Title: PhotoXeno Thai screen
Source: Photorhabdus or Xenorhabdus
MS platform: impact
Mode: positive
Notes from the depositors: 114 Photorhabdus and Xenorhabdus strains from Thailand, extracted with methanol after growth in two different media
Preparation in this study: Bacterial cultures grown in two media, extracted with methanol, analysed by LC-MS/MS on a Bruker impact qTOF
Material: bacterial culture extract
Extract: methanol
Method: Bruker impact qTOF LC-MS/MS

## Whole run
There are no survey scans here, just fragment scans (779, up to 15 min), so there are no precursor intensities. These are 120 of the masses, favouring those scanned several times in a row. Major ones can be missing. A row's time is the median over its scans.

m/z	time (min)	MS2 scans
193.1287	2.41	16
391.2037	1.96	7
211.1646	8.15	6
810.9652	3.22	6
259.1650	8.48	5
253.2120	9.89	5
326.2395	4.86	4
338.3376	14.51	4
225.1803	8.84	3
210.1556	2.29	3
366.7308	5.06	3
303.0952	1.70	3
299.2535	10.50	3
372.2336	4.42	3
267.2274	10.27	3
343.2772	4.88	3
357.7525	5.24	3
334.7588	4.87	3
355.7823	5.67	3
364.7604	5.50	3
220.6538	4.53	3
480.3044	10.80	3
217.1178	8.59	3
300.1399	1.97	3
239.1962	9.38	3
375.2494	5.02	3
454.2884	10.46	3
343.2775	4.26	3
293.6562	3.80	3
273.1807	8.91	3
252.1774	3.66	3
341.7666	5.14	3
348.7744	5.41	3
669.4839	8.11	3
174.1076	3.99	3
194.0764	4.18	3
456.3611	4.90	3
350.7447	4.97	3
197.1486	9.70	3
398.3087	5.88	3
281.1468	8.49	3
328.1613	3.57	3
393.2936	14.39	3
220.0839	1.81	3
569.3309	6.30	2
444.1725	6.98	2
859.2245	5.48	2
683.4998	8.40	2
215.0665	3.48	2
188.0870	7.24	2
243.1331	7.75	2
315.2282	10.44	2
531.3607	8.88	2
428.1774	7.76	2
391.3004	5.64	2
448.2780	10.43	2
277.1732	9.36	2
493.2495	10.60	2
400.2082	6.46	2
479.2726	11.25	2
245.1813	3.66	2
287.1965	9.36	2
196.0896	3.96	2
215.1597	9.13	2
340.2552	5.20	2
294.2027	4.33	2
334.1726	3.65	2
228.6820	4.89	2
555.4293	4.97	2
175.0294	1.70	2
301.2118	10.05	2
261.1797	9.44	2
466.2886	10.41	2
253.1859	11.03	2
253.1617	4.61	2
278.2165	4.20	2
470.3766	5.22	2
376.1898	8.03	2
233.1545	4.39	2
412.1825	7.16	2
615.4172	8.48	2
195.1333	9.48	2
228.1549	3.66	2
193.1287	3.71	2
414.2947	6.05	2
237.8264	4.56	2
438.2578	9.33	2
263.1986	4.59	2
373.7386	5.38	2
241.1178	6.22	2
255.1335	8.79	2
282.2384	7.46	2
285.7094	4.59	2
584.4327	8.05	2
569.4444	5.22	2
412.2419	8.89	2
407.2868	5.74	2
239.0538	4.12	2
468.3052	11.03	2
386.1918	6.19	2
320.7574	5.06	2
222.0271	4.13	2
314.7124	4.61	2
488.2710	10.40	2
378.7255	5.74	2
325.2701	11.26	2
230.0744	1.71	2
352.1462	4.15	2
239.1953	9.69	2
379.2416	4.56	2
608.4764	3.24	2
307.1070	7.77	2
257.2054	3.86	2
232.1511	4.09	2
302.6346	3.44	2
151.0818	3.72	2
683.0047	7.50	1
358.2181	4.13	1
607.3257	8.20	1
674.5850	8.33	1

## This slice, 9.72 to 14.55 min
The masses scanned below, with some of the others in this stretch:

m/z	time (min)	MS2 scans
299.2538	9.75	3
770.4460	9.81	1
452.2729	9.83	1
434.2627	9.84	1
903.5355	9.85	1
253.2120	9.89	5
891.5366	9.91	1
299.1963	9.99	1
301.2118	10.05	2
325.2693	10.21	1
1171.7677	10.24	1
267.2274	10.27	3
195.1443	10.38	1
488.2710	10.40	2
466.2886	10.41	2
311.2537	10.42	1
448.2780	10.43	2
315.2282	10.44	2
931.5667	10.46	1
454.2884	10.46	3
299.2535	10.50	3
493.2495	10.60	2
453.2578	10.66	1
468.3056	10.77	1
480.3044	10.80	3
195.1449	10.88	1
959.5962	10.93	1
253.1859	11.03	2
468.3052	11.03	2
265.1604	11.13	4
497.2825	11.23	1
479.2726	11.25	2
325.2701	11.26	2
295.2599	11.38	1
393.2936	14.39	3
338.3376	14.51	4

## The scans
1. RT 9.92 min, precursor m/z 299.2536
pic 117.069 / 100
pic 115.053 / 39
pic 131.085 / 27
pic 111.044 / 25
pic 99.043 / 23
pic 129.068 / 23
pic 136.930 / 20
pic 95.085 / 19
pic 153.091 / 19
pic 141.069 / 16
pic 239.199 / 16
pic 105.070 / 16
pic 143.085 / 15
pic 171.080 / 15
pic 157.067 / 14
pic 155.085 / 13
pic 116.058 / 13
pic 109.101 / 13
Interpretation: Tentative formulas, best first: C18H35O3+ 0.25.

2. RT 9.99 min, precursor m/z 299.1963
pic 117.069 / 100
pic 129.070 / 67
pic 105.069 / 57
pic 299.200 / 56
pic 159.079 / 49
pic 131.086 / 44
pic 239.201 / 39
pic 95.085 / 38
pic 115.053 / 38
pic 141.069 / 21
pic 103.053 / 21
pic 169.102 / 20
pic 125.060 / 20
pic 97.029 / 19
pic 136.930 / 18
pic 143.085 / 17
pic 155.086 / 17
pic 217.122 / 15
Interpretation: Tentative composition C20H27O2+. A better scan would help confirm this.
Fragment ions:
299.200: precursor
217.122: C14H17O2+ (C6H10 lost)
169.102: C13H13+ (C7H14O2 lost)
159.079: C11H11O+ (C9H16O lost)
155.086: C12H11+ (C8H16O2 lost)
143.085: C11H11+ (C9H16O2 lost)
141.069: C11H9+ (C9H18O2 lost)
131.086: C10H11+ (C10H16O2 lost)
129.070: C10H9+ (C10H18O2 lost)
125.060: C7H9O2+ (C13H18 lost)
117.069: C9H9+ (C11H18O2 lost)
115.053: C9H7+ (C11H20O2 lost)
105.069: C8H9+ (C12H18O2 lost)
103.053: C8H7+ (C12H20O2 lost)
97.029: C5H5O2+
95.085: C7H11+

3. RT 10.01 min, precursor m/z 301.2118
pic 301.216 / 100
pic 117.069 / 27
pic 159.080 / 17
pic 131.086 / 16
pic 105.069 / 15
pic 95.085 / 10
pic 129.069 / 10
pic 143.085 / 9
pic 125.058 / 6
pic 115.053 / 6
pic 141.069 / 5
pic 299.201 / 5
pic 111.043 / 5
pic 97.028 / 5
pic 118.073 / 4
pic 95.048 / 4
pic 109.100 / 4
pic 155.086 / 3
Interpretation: Tentative formulas, best first: C20H29O2+ 0.34.

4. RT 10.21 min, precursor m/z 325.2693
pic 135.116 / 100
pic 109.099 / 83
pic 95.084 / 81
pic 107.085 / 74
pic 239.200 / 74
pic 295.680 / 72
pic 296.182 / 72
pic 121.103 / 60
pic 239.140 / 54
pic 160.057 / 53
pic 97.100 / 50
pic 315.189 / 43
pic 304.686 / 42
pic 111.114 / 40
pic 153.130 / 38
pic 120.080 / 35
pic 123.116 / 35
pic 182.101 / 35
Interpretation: Small ions: 107.085 C8H11+, 97.100 C7H13+. Tentative formulas, best first: C20H37O3+ 0.13.

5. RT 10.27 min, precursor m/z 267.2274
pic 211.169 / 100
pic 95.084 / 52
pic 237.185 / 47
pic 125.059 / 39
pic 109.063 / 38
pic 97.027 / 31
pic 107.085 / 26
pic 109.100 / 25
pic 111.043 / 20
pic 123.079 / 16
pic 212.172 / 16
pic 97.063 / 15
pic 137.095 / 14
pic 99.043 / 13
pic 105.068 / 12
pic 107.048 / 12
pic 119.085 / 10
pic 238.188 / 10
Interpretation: Tentative formulas, best first: C17H31O2+ 0.32.

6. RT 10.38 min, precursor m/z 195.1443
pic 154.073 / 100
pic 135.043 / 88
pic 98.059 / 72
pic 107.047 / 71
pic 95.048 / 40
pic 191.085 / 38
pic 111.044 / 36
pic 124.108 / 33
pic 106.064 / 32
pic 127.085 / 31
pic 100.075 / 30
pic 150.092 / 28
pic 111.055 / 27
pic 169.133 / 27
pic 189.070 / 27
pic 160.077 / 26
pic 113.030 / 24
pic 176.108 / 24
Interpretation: No annotation.

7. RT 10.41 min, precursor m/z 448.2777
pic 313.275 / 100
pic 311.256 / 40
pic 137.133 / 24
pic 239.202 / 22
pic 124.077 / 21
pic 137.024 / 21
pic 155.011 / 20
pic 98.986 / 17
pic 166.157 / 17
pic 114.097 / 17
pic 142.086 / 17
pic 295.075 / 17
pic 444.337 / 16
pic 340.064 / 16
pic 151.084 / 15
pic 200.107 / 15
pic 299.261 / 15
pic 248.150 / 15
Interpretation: Tentatively the lipid LPE 17:1 (C22H44NO7P, [M+H-H2O]+). Another ion of the same compound would help confirm this.
Fragment ions:
313.275: C19H37O3+ (C3H6NO3P lost)
311.256: C19H35O3+ (C3H8NO3P lost)
200.107: C13H14NO+
166.157: C11H20N+
142.086: C7H12NO2+
137.133: C10H17+
137.024: C7H5O3+
124.077: C7H10NO+

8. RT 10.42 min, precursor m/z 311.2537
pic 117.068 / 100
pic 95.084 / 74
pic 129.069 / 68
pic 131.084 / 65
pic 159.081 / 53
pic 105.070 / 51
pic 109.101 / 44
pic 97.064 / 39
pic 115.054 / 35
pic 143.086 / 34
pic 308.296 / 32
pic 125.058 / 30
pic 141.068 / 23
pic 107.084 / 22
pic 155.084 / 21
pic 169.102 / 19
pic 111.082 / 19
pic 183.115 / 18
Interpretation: Tentative formulas, best first: C19H35O3+ 0.36.

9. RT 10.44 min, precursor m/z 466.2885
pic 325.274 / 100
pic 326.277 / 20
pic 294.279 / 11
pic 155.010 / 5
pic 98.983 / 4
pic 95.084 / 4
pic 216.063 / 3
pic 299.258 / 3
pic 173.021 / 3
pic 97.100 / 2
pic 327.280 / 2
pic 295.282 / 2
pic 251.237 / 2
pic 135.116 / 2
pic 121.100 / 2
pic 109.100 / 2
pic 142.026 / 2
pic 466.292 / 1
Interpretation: Fragments are those of a lysophosphatidylethanolamine. Mass fits LPE 17:1, C22H44NO7P, as [M+H]+.
Fragment ions:
466.292: precursor
325.274: C20H37O3+ (C2H8NO4P lost)
294.279: C19H36NO+ (C3H9O6P lost)

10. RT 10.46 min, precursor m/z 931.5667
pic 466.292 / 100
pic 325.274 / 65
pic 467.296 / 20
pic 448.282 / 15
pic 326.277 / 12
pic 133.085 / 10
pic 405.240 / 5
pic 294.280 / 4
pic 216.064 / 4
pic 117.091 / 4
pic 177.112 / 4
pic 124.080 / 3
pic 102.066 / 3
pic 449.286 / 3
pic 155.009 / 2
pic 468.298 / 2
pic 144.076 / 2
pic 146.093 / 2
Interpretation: Comes out with scan 9, and the two masses fit one molecule, C22H44NO7P, as [M+H]+ there and [2M+H]+ here. The ion is then C44H89N2O14P2+.
Fragment ions:
294.280: C19H36NO+
133.085: C6H13O3+
117.091: C6H13O2+

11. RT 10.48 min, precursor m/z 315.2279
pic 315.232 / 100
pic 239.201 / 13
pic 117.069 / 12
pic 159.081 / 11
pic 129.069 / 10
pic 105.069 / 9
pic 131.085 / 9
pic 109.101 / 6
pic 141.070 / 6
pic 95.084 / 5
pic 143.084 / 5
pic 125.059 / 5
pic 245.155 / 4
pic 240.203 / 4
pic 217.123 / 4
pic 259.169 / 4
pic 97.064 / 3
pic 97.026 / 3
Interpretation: Tentative composition C21H31O2+. This spectrum alone may not be enough to confirm it.
Fragment ions:
315.232: precursor
259.169: C17H23O2+ (C4H8 lost)
245.155: C16H21O2+ (C5H10 lost)
239.201: C15H27O2+ (C6H4 lost)
217.123: C14H17O2+ (C7H14 lost)
159.081: C11H11O+ (C10H20O lost)
143.084: C11H11+ (C10H20O2 lost)
141.070: C11H9+ (C10H22O2 lost)
131.085: C10H11+ (C11H20O2 lost)
129.069: C10H9+ (C11H22O2 lost)
125.059: C7H9O2+ (C14H22 lost)
117.069: C9H9+ (C12H22O2 lost)
109.101: C8H13+
105.069: C8H9+
97.064: C6H9O+
97.026: C5H5O2+
95.084: C7H11+

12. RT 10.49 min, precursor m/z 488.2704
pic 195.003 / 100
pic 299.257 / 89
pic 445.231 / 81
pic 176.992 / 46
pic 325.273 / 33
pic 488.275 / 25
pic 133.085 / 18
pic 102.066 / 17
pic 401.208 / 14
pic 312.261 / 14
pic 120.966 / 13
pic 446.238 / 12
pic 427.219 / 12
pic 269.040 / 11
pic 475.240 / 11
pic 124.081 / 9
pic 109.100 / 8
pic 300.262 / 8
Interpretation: Elutes with scan 9, and together they fit one molecule, C22H44NO7P, as [M+H]+ there and [M+Na]+ here. So this ion is probably C22H44NNaO7P+.
Fragment ions:
488.275: precursor
445.231: C20H39NaO7P+ (C2H5N lost)
427.219: C20H37NaO6P+ (C2H7NO lost)
299.257: C18H35O3+ (C4H9NNaO4P lost)
133.085: C6H13O3+

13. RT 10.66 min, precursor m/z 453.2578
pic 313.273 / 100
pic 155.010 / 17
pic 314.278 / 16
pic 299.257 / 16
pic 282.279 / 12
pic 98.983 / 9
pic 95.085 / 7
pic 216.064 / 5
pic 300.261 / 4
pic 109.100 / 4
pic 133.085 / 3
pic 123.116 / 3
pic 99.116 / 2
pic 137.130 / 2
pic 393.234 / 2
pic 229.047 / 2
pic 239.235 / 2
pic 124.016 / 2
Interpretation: C21H42O8P+; most likely C21H41O8P as [M+H]+. No structure assigned. Class: Glycerophospholipids.
Fragment ions:
313.273: C19H37O3+ (C2H5O5P lost)
299.257: C18H35O3+ (C3H7O5P lost)
155.010: C3H8O5P+
98.983: H4O4P+
95.085: C7H11+

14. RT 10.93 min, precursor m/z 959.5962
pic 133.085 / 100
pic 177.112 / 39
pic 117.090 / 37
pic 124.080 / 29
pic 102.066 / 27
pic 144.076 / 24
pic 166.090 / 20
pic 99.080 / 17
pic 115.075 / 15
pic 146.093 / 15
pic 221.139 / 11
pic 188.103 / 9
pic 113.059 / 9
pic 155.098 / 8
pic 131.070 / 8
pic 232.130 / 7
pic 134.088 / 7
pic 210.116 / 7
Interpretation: Likely the lipid LPE 18:1 (C23H46NO7P, [2M+H]+). Another ion of the same compound would help confirm this.
Fragment ions:
232.130: C14H18NO2+
133.085: C6H13O3+
131.070: C6H11O3+
117.090: C6H13O2+
115.075: C6H11O2+
113.059: C6H9O2+
99.080: C6H11O+

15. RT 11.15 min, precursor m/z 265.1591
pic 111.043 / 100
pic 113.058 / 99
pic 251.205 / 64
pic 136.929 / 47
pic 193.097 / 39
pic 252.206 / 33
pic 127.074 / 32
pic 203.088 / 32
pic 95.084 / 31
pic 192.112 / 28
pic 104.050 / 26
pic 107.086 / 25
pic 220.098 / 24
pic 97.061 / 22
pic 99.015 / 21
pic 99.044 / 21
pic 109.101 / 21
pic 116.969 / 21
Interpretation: Small ions: 107.086 C8H11+.

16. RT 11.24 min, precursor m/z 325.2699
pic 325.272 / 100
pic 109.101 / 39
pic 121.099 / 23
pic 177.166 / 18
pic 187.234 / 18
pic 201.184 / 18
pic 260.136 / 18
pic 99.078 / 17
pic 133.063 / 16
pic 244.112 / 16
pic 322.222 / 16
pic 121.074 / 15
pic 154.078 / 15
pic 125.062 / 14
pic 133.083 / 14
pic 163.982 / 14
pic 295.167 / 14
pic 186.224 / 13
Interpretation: Not annotated.

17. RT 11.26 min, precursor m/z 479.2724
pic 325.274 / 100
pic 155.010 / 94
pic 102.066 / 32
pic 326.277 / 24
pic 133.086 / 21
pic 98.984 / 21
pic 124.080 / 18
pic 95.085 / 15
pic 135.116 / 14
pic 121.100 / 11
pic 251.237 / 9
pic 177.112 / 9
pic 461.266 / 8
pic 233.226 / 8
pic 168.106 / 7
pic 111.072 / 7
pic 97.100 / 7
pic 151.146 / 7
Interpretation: Tentative composition C23H44O8P+.
Fragment ions:
461.266: C23H42O7P+ (H2O lost)
325.274: C20H37O3+ (C3H7O5P lost)
251.237: C17H31O+
233.226: C17H29+
177.112: C8H17O4+
155.010: C3H8O5P+
151.146: C11H19+
135.116: C10H15+
133.086: C6H13O3+
121.100: C9H13+
98.984: H4O4P+
97.100: C7H13+
95.085: C7H11+

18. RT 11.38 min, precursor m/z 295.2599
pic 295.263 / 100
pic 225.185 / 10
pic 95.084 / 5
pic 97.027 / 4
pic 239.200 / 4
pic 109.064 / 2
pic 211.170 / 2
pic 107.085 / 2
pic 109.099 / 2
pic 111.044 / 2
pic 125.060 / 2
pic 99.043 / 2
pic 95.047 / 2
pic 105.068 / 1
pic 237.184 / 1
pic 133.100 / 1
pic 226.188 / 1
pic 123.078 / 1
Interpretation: Precursor loses C4H8 to 239.200. Tentative formulas, best first: C19H35O2+ 0.75. Assuming C19H35O2+: assigned ions: 239.200 C15H27O2+, 237.184 C15H25O2+, 225.185 C14H25O2+, 211.170 C13H23O2+, 133.100 C10H13+, 125.060 C7H9O2+, 123.078 C8H11O+, 111.044 C6H7O2+, 109.099 C8H13+, 109.064 C7H9O+, 107.085 C8H11+, 105.068 C8H9+, 99.043 C5H7O2+, 97.027 C5H5O2+, 95.084 C7H11+. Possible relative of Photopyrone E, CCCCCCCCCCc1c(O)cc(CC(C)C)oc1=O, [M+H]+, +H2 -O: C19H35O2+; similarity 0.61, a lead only.

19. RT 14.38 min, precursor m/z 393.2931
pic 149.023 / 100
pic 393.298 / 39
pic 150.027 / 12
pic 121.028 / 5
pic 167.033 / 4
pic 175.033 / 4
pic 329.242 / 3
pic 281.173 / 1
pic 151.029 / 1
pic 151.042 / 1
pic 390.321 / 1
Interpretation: C22H42NaO4+; most likely C22H42O4 as [M+Na]+. No structure assigned.

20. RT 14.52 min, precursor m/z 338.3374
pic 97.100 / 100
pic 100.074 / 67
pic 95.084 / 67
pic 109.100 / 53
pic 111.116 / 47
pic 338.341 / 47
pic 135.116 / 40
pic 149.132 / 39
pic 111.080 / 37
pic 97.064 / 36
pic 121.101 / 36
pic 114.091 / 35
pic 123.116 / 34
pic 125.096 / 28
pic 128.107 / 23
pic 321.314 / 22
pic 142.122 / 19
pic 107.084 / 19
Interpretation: Tentatively the lipid FA 22:1 amide (C22H43NO, [M+H]+).
Fragment ions:
338.341: precursor
321.314: C22H41O+ (NH3 lost)
149.132: C11H17+
142.122: C8H16NO+ (C14H28 lost)
135.116: C10H15+
128.107: C7H14NO+
125.096: C8H13O+
123.116: C9H15+
121.101: C9H13+
114.091: C6H12NO+
111.116: C8H15+
111.080: C7H11O+
109.100: C8H13+
107.084: C8H11+
100.074: C5H10NO+
97.100: C7H13+
97.064: C6H9O+
95.084: C7H11+

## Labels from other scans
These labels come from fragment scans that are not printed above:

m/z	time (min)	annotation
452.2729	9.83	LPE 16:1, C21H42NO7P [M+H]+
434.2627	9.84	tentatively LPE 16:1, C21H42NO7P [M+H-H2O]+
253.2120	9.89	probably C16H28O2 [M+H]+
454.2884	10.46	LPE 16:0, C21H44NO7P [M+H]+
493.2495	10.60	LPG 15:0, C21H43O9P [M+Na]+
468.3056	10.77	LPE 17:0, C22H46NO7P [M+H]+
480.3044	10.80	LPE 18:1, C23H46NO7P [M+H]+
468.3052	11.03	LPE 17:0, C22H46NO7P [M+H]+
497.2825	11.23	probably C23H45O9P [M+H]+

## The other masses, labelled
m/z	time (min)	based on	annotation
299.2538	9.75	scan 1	unknown
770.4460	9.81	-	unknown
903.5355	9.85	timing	probably [2M+H]+ of the molecule that gives 452.2729 (LPE 16:1)
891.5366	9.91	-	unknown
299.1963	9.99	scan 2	tentatively C20H27O2+
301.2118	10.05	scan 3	unknown
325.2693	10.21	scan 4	unknown
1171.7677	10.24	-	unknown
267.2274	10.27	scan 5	unknown
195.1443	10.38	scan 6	unknown
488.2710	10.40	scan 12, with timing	probably [M+Na]+ of the molecule that gives 466.2886 (LPE 17:1)
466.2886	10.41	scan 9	LPE 17:1, C22H44NO7P [M+H]+
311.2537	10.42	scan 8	unknown
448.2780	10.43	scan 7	tentatively LPE 17:1, C22H44NO7P [M+H-H2O]+
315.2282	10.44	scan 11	tentatively C21H31O2+
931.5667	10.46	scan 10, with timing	probably [2M+H]+ of the molecule that gives 466.2886 (LPE 17:1)
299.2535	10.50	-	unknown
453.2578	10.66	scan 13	probably C21H41O8P [M+H]+
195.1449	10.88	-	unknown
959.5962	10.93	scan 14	likely LPE 18:1, C23H46NO7P [2M+H]+
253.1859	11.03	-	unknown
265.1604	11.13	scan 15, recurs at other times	unknown (perhaps background, or a peak's tail)
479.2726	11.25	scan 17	tentatively C23H44O8P+
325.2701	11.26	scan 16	unknown
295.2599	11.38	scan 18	unknown
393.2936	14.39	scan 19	probably C22H42O4 [M+Na]+
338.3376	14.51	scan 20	tentatively FA 22:1 amide, C22H43NO [M+H]+, usually a lab contaminant

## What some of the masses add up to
- At 9.83 min, 2 masses probably come from one molecule, LPE 16:1 (C21H42NO7P): 452.2729 [M+H]+ and 903.5355 [2M+H]+.
- At 10.41 min, 3 masses probably come from one molecule, LPE 17:1 (C22H44NO7P): 466.2886 [M+H]+, 488.2710 [M+Na]+ and 931.5667 [2M+H]+.